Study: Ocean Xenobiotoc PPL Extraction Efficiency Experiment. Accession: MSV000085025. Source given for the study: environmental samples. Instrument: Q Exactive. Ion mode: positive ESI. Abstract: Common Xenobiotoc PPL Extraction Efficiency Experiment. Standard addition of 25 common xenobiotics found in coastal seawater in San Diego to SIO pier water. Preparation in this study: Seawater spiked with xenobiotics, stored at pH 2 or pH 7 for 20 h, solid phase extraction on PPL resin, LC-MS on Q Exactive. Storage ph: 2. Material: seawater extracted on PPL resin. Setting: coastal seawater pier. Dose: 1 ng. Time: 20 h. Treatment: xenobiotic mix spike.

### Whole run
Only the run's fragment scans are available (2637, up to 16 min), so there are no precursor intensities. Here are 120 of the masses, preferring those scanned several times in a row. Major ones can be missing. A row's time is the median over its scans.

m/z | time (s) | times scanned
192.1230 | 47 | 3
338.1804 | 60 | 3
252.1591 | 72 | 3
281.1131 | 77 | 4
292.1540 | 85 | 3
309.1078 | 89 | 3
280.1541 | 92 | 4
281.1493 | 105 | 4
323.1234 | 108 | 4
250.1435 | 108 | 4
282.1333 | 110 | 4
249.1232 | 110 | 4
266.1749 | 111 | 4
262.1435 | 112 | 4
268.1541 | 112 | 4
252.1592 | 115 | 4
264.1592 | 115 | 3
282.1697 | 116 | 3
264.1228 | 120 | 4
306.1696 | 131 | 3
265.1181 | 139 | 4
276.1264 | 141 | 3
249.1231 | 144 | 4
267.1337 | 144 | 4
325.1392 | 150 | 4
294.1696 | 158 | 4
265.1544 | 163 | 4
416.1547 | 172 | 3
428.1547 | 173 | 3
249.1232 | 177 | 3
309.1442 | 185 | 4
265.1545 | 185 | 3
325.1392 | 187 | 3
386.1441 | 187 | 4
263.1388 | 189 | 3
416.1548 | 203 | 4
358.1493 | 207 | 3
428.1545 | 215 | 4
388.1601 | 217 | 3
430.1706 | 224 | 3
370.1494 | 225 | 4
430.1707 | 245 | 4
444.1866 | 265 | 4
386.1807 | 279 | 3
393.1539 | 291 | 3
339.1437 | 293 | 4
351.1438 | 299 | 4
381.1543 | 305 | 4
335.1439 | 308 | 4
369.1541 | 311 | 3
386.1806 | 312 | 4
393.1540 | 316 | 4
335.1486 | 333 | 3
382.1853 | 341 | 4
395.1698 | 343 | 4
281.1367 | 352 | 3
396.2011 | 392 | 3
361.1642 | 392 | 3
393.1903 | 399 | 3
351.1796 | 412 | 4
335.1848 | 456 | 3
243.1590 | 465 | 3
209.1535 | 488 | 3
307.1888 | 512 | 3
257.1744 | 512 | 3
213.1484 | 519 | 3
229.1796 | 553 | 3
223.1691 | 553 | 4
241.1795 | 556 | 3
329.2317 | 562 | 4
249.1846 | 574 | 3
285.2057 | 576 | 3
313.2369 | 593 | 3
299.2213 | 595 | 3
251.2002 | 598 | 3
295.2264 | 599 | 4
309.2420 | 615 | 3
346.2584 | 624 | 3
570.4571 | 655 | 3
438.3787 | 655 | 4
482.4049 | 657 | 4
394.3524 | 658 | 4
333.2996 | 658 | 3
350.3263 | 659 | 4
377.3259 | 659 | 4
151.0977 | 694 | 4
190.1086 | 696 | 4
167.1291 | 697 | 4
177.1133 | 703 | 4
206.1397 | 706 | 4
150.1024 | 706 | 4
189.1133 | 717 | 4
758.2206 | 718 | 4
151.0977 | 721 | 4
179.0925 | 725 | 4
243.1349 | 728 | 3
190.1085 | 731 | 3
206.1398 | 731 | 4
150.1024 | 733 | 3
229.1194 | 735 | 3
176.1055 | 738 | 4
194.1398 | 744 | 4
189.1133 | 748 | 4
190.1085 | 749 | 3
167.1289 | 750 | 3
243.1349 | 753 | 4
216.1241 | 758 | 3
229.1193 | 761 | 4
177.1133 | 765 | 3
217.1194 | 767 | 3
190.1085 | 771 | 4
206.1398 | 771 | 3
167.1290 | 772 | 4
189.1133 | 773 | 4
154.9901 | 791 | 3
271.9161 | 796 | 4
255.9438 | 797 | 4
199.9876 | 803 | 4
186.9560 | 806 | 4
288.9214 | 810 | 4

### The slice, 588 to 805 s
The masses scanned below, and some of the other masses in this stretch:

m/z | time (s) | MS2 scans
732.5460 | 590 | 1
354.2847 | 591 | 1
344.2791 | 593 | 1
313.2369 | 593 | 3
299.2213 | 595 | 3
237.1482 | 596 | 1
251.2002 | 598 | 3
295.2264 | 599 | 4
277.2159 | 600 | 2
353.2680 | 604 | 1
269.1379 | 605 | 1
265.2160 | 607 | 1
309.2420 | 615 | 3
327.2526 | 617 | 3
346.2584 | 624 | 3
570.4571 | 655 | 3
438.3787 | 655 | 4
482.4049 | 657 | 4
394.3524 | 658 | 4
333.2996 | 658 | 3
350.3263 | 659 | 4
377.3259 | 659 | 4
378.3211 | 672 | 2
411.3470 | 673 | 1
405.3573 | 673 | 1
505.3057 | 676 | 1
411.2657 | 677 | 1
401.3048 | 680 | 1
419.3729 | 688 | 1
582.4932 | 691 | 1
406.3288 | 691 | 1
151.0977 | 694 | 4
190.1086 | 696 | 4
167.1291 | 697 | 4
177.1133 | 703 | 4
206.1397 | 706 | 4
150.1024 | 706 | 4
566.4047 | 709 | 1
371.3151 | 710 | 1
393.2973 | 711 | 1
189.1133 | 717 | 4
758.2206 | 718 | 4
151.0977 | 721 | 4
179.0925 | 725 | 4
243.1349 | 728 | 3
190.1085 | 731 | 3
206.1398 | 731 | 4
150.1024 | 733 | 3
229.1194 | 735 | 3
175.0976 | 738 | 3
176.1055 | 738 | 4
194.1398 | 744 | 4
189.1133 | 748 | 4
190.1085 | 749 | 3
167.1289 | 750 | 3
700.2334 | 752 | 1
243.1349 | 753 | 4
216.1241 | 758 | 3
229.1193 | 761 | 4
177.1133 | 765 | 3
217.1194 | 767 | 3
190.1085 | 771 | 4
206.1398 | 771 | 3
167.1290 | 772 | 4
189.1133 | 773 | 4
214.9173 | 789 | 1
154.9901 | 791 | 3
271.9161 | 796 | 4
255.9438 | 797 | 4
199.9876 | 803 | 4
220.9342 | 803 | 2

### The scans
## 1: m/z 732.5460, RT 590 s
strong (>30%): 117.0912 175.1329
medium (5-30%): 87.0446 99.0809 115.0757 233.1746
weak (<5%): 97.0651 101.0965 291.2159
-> Tentatively PPG (12), CC(O)COC(C)COC(C)COC(C)COC(C)COC(C)COC(C)COC(C)COC(C)COC(C)COC(C)COC(C)CO (C36H74O13, [M+NH4]+). Estimated probability 0.68.
Peak formulas, by exact mass: 87.0446 C4H7O2+; 97.0651 C6H9O+; 99.0809 C6H11O+; 101.0965 C6H13O+; 115.0757 C6H11O2+; 117.0912 C6H13O2+; 175.1329 C9H19O3+; 233.1746 C12H25O4+
Possible structures for C36H74O13 [M+NH4]+ (probability): PPG (12), CC(O)COC(C)COC(C)COC(C)COC(C)COC(C)COC(C)COC(C)COC(C)COC(C)COC(C)COC(C)CO (68%); OCCCOCCCOCCCOCCCOCCCOCCCOCCCOCCCOCCCOCCCOCCCOCCCO (5%); something else (27%)

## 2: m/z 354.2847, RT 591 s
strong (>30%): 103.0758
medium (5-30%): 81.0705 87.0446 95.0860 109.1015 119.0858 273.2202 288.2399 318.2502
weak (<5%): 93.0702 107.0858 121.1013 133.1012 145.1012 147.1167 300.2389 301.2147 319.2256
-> Ion formula probably C17H40NO6+. The call may need more than this one scan. Estimated probability 0.59.
Peak formulas, by exact mass: 81.0705 C6H9+; 87.0446 C4H7O2+; 95.0860 C7H11+; 103.0758 C5H11O2+; 107.0858 C8H11+; 109.1015 C8H13+; 119.0858 C9H11+
Possible structures for C17H36O6 [M+NH4]+ (probability): CCOCC(C)OCC(C)OCC(C)OCC(C)OCC(C)O (9%); CCOC(C)COC(C)COC(C)COC(C)COC(C)CO (3%); something else (88%)

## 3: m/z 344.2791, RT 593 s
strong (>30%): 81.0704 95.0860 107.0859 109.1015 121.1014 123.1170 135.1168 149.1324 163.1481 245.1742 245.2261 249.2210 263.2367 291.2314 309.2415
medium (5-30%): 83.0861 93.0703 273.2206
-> C19H38NO4+; most likely C19H34O4 as [M+NH4]+. No structure assigned. Estimated probability 0.96.
Peak formulas, by exact mass: 81.0704 C6H9+; 83.0861 C6H11+; 93.0703 C7H9+; 95.0860 C7H11+; 107.0859 C8H11+; 109.1015 C8H13+; 123.1170 C9H15+; 135.1168 C10H15+; 149.1324 C11H17+; 163.1481 C12H19+; 245.2261 C18H29+; 249.2210 C17H29O+; 263.2367 C18H31O+

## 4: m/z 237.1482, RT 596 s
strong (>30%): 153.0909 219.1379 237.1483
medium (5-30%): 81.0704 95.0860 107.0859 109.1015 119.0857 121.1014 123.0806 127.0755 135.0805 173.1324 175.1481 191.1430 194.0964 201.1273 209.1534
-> C14H21O3+; most likely C14H20O3 as [M+H]+. No structure assigned. Estimated probability 0.70.
Peak formulas, by exact mass: 81.0704 C6H9+; 95.0860 C7H11+; 107.0859 C8H11+; 109.1015 C8H13+; 119.0857 C9H11+; 123.0806 C8H11O+; 127.0755 C7H11O2+; 135.0805 C9H11O+; 153.0909 C9H13O2+; 173.1324 C13H17+; 175.1481 C13H19+; 191.1430 C13H19O+; 201.1273 C14H17O+; 209.1534 C13H21O2+; 219.1379 C14H19O2+; 237.1483 C14H21O3+ precursor

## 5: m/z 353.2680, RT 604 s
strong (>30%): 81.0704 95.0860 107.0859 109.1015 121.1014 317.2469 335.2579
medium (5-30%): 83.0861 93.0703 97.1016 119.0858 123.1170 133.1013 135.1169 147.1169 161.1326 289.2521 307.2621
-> Composition C21H37O4+; not identified further. Estimated probability 1.00.
Peak formulas, by exact mass: 81.0704 C6H9+; 83.0861 C6H11+; 93.0703 C7H9+; 95.0860 C7H11+; 97.1016 C7H13+; 107.0859 C8H11+; 109.1015 C8H13+; 119.0858 C9H11+; 123.1170 C9H15+; 135.1169 C10H15+; 147.1169 C11H15+; 161.1326 C12H17+; 335.2579 C21H35O3+

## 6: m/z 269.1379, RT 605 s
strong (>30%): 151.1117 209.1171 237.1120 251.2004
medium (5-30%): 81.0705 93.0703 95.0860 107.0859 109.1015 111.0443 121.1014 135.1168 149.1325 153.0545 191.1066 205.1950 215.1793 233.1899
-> C14H21O5+; most likely C14H20O5 as [M+H]+. No structure assigned. Estimated probability 0.94.
Peak formulas, by exact mass: 81.0705 C6H9+; 93.0703 C7H9+; 95.0860 C7H11+; 107.0859 C8H11+; 109.1015 C8H13+; 111.0443 C6H7O2+; 135.1168 C10H15+; 149.1325 C11H17+; 151.1117 C10H15O+; 153.0545 C8H9O3+; 191.1066 C12H15O2+; 209.1171 C12H17O3+; 237.1120 C13H17O4+

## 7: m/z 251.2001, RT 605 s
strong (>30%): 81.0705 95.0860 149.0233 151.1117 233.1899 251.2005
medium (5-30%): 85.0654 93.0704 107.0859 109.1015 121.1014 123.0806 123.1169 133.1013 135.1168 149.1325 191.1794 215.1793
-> Composition C16H27O2+; not identified further. Estimated probability 0.99.
Peak formulas, by exact mass: 81.0705 C6H9+; 85.0654 C5H9O+; 93.0704 C7H9+; 95.0860 C7H11+; 107.0859 C8H11+; 109.1015 C8H13+; 123.0806 C8H11O+; 123.1169 C9H15+; 135.1168 C10H15+; 149.1325 C11H17+; 151.1117 C10H15O+; 191.1794 C14H23+; 215.1793 C16H23+; 233.1899 C16H25O+; 251.2005 C16H27O2+ precursor

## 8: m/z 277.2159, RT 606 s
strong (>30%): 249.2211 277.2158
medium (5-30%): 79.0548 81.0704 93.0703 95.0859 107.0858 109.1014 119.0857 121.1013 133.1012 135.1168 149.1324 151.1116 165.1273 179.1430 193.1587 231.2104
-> Composition C18H29O2+; not identified further. Estimated probability 1.00.
Peak formulas, by exact mass: 79.0548 C6H7+; 81.0704 C6H9+; 93.0703 C7H9+; 95.0859 C7H11+; 107.0858 C8H11+; 109.1014 C8H13+; 119.0857 C9H11+; 135.1168 C10H15+; 149.1324 C11H17+; 151.1116 C10H15O+; 165.1273 C11H17O+; 179.1430 C12H19O+; 193.1587 C13H21O+; 231.2104 C17H27+; 249.2211 C17H29O+; 277.2158 C18H29O2+ precursor

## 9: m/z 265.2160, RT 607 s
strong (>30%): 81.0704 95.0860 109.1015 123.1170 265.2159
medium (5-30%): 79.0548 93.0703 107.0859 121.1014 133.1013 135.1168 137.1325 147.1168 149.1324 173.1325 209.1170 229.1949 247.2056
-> Composition C17H29O2+; not identified further. Estimated probability 1.00.
Peak formulas, by exact mass: 79.0548 C6H7+; 81.0704 C6H9+; 93.0703 C7H9+; 95.0860 C7H11+; 107.0859 C8H11+; 109.1015 C8H13+; 123.1170 C9H15+; 135.1168 C10H15+; 137.1325 C10H17+; 147.1168 C11H15+; 149.1324 C11H17+; 229.1949 C17H25+; 247.2056 C17H27O+; 265.2159 C17H29O2+ precursor

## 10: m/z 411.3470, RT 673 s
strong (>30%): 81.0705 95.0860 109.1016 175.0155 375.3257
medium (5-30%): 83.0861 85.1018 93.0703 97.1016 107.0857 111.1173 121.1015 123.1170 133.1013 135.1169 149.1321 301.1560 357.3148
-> Composition C25H47O4+; not identified further. Estimated probability 0.96.
Peak formulas, by exact mass: 81.0705 C6H9+; 83.0861 C6H11+; 85.1018 C6H13+; 93.0703 C7H9+; 95.0860 C7H11+; 97.1016 C7H13+; 107.0857 C8H11+; 109.1016 C8H13+; 111.1173 C8H15+; 123.1170 C9H15+; 135.1169 C10H15+; 149.1321 C11H17+; 375.3257 C25H43O2+

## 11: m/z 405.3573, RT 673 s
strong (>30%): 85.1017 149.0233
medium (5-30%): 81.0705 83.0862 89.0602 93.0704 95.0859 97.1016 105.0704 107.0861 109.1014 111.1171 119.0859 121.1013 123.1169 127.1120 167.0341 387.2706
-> Ion formula probably C23H49O5+. This ion alone may not settle the call. Estimated probability 0.72.
Peak formulas, by exact mass: 81.0705 C6H9+; 83.0862 C6H11+; 85.1017 C6H13+; 93.0704 C7H9+; 95.0859 C7H11+; 97.1016 C7H13+; 105.0704 C8H9+; 107.0861 C8H11+; 109.1014 C8H13+; 111.1171 C8H15+; 119.0859 C9H11+; 123.1169 C9H15+; 127.1120 C8H15O+

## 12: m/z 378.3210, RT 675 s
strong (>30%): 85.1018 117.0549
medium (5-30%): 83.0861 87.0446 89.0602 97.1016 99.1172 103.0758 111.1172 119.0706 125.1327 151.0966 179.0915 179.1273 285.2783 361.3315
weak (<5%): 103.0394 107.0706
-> [M+NH4]+ of C20H40O5; a weak lead is methyl 2-[2-(2-tridecoxyethoxy)ethoxy]acetate, CCCCCCCCCCCCCOCCOCCOCC(=O)OC or something close to it. Estimated probability 0.50.
Peak formulas, by exact mass: 83.0861 C6H11+; 85.1018 C6H13+; 87.0446 C4H7O2+; 97.1016 C7H13+; 99.1172 C7H15+; 103.0394 C4H7O3+; 103.0758 C5H11O2+; 107.0706 C4H11O3+; 111.1172 C8H15+; 117.0549 C5H9O3+; 119.0706 C5H11O3+; 125.1327 C9H17+; 151.0966 C6H15O4+; 179.0915 C7H15O5+; 179.1273 C8H19O4+

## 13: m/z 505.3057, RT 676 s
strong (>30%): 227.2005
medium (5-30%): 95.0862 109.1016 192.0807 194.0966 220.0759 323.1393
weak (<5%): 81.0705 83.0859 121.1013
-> Formula candidates: C31H41N2O4+, score 0.81. The first would be C31H40N2O4 as [M+H]+. Under C31H41N2O4+: fragment formulas: 323.1393 C19H19N2O3+, 227.2005 C14H27O2+, 220.0759 C15H10NO+, 194.0966 C14H12N+, 192.0807 C14H10N+, 109.1016 C8H13+, 95.0862 C7H11+, 83.0859 C6H11+, 81.0705 C6H9+. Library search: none.

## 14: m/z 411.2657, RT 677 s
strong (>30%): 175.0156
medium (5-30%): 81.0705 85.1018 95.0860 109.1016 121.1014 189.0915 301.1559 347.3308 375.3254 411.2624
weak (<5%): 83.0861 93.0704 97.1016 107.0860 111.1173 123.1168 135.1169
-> By mass alone: 109.1016 C8H13+, 95.0860 C7H11+, 85.1018 C6H13+, 81.0705 C6H9+. Formula candidates: C23H40O4P+, score 0.18. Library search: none.

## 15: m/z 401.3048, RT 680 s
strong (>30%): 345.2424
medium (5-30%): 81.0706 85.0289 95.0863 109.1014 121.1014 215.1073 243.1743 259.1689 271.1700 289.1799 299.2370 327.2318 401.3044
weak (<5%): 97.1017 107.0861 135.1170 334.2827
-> C26H41O3+; most likely C26H40O3 as [M+H]+. No structure assigned. Estimated probability 0.82.
Peak formulas, by exact mass: 81.0706 C6H9+; 85.0289 C4H5O2+; 95.0863 C7H11+; 107.0861 C8H11+; 109.1014 C8H13+; 135.1170 C10H15+; 215.1073 C14H15O2+; 243.1743 C17H23O+; 259.1689 C17H23O2+; 271.1700 C18H23O2+; 289.1799 C18H25O3+; 299.2370 C21H31O+; 327.2318 C22H31O2+; 345.2424 C22H33O3+; 401.3044 C26H41O3+ precursor

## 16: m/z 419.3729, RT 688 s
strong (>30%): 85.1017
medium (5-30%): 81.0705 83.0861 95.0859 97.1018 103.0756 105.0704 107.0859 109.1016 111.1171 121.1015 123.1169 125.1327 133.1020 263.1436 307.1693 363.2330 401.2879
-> Ion formula probably C24H51O5+. Estimated probability 0.65.
Peak formulas, by exact mass: 81.0705 C6H9+; 83.0861 C6H11+; 85.1017 C6H13+; 95.0859 C7H11+; 97.1018 C7H13+; 103.0756 C5H11O2+; 105.0704 C8H9+; 107.0859 C8H11+; 109.1016 C8H13+; 111.1171 C8H15+; 123.1169 C9H15+; 125.1327 C9H17+

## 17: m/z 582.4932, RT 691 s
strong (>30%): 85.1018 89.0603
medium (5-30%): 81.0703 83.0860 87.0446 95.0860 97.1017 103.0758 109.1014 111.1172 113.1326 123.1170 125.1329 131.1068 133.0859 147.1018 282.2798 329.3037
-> [M+NH4]+ of C31H64O8; a weak lead is CCCCCCCCCCCCCCCCOCC(C)OCCOCCOCCOCCOCCOCCO or something close to it. Estimated probability 0.50.
Peak formulas, by exact mass: 81.0703 C6H9+; 83.0860 C6H11+; 85.1018 C6H13+; 87.0446 C4H7O2+; 95.0860 C7H11+; 97.1017 C7H13+; 103.0758 C5H11O2+; 109.1014 C8H13+; 111.1172 C8H15+; 113.1326 C8H17+; 123.1170 C9H15+; 125.1329 C9H17+; 131.1068 C7H15O2+; 147.1018 C7H15O3+; 282.2798 C18H36NO+

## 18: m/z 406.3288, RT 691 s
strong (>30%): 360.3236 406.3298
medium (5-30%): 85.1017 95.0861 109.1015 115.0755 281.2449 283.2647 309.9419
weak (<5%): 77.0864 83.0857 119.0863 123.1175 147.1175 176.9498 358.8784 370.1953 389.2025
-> Ion formula probably C23H45NNaO3+. Estimated probability 0.64.
Peak formulas, by exact mass: 85.1017 C6H13+; 95.0861 C7H11+; 109.1015 C8H13+; 115.0755 C6H11O2+; 119.0863 C9H11+; 281.2449 C16H34NaO2+; 283.2647 C18H35O2+; 360.3236 C22H43NNaO+; 406.3298 C23H45NNaO3+ precursor

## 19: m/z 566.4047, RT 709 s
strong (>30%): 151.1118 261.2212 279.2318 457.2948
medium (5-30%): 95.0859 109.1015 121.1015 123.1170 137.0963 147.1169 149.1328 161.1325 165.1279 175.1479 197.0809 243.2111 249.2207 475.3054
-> Formula candidates: C32H56NO7+, score 0.62. Under C32H56NO7+: assigned ions: 279.2318 C18H31O2+, 261.2212 C18H29O+, 243.2111 C18H27+, 197.0809 C10H13O4+, 175.1479 C13H19+, 165.1279 C11H17O+, 161.1325 C12H17+, 151.1118 C10H15O+, 149.1328 C11H17+, 147.1169 C11H15+, 137.0963 C9H13O+, 123.1170 C9H15+, 109.1015 C8H13+, 95.0859 C7H11+. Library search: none.

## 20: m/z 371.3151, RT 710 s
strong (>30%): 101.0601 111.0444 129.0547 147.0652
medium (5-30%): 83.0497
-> [M+H]+, C22H42O4, CCCCC(CC)COC(=O)CCCCC(=O)OCC(CC)CCCC, Di(2-ethylhexyl) adipate [level 2].
Peak formulas, by exact mass: 83.0497 C5H7O+; 101.0601 C5H9O2+; 111.0444 C6H7O2+; 129.0547 C6H9O3+; 147.0652 C6H11O4+

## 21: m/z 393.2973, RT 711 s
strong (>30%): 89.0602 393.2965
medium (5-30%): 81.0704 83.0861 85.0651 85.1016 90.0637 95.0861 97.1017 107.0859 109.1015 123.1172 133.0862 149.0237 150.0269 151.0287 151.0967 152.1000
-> Comes out with scan 20, and together they fit one molecule, C22H42O4, as [M+H]+ there and [M+Na]+ here. That would make the ion C22H42NaO4+.
Peak formulas, by exact mass: 81.0704 C6H9+; 83.0861 C6H11+; 85.0651 C5H9O+; 85.1016 C6H13+; 95.0861 C7H11+; 97.1017 C7H13+; 107.0859 C8H11+; 109.1015 C8H13+; 123.1172 C9H15+; 151.0967 C6H15O4+; 393.2965 C22H42NaO4+ precursor

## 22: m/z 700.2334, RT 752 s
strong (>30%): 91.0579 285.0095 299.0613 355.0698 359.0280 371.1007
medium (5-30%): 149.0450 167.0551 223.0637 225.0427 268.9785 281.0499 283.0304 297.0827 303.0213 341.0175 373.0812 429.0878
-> Reads as siloxane background ion. Estimated probability 0.95.

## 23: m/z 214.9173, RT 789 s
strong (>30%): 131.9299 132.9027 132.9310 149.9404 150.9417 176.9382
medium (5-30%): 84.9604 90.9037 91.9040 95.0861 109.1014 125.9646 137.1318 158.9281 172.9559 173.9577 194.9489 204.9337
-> Reads as inorganic or metal-containing ion. Estimated probability 0.80.

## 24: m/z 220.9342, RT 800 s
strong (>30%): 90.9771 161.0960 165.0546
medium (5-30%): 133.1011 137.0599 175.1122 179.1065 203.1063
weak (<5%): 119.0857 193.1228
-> Formula: undetermined. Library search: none.

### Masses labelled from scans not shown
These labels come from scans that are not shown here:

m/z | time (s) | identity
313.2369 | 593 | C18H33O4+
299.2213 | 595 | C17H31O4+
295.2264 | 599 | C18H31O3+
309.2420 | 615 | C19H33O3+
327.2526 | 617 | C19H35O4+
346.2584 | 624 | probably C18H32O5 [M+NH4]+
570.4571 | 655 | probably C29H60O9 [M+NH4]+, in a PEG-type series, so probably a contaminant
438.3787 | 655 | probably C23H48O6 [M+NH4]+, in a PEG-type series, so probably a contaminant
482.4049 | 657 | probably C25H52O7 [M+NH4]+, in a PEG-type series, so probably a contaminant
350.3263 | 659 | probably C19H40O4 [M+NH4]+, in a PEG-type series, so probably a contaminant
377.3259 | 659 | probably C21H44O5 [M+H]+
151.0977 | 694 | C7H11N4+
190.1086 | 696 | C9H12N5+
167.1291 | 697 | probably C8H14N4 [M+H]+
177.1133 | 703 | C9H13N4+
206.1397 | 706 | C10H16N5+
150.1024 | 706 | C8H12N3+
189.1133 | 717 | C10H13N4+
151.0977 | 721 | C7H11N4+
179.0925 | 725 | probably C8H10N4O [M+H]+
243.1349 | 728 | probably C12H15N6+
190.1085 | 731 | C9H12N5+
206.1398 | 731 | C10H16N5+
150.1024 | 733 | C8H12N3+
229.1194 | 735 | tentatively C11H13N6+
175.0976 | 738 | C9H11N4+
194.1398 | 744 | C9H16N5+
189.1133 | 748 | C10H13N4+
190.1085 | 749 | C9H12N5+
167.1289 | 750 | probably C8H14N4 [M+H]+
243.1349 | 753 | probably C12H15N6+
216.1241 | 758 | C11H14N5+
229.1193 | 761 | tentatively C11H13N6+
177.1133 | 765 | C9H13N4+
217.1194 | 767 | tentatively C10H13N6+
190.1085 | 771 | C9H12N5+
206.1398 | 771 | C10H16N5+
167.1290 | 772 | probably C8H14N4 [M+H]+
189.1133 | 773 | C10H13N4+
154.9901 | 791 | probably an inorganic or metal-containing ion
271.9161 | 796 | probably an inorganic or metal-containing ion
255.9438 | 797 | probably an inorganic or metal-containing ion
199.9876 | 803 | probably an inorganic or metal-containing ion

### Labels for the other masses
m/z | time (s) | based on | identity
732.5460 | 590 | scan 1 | tentatively PPG (12), C36H74O13 [M+NH4]+, usually a lab contaminant
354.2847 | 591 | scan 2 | tentatively C17H40NO6+
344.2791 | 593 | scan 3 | probably C19H34O4 [M+NH4]+
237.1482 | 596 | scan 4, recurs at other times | probably C14H20O3 [M+H]+ (perhaps background, or a peak's tail)
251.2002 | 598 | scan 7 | C16H27O2+
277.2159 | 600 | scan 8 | C18H29O2+
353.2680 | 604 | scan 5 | C21H37O4+
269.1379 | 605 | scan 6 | probably C14H20O5 [M+H]+
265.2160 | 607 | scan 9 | C17H29O2+
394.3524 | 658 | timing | probably [M+NH4]+ of the molecule that gives 377.3259 (C21H44O5)
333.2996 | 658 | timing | probably [M+H]+ of the molecule that gives 350.3263 (C19H40O4), in a PEG-type series, so probably a contaminant
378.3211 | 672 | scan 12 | tentatively methyl 2-[2-(2-tridecoxyethoxy)ethoxy]acetate or an isomer, C20H40O5 [M+NH4]+, usually a lab contaminant
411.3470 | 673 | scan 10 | C25H47O4+
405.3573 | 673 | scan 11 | tentatively C23H49O5+
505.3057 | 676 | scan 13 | no label
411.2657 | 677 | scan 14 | no label
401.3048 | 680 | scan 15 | probably C26H40O3 [M+H]+
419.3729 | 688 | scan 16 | tentatively C24H51O5+
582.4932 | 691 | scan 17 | tentatively CCCCCCCCCCCCCCCCOCC(C)OCCOCCOCCOCCOCCOCCO or an isomer, C31H64O8 [M+NH4]+, usually a lab contaminant
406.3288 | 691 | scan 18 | tentatively C23H45NNaO3+
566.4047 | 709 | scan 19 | no label
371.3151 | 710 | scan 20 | putatively Di(2-ethylhexyl) adipate, C22H42O4 [M+H]+, usually a lab contaminant
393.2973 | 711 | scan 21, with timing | probably [M+Na]+ of the molecule that gives 371.3151 (putatively Di(2-ethylhexyl) adipate), usually a lab contaminant
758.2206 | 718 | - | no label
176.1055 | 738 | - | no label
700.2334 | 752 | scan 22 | probably a siloxane background ion
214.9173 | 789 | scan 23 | probably an inorganic or metal-containing ion
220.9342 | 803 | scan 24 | no label

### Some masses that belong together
- At 659 s, 2 masses probably come from one molecule, C19H40O4, in a PEG-type series, so probably a contaminant: 350.3263 [M+NH4]+ and 333.2996 [M+H]+.
- At 659 s, 2 masses probably come from one molecule, C21H44O5: 377.3259 [M+H]+ and 394.3524 [M+NH4]+.
- At 710 s, 2 masses probably come from one molecule, putatively Di(2-ethylhexyl) adipate (C22H42O4), usually a lab contaminant: 371.3151 [M+H]+ and 393.2973 [M+Na]+.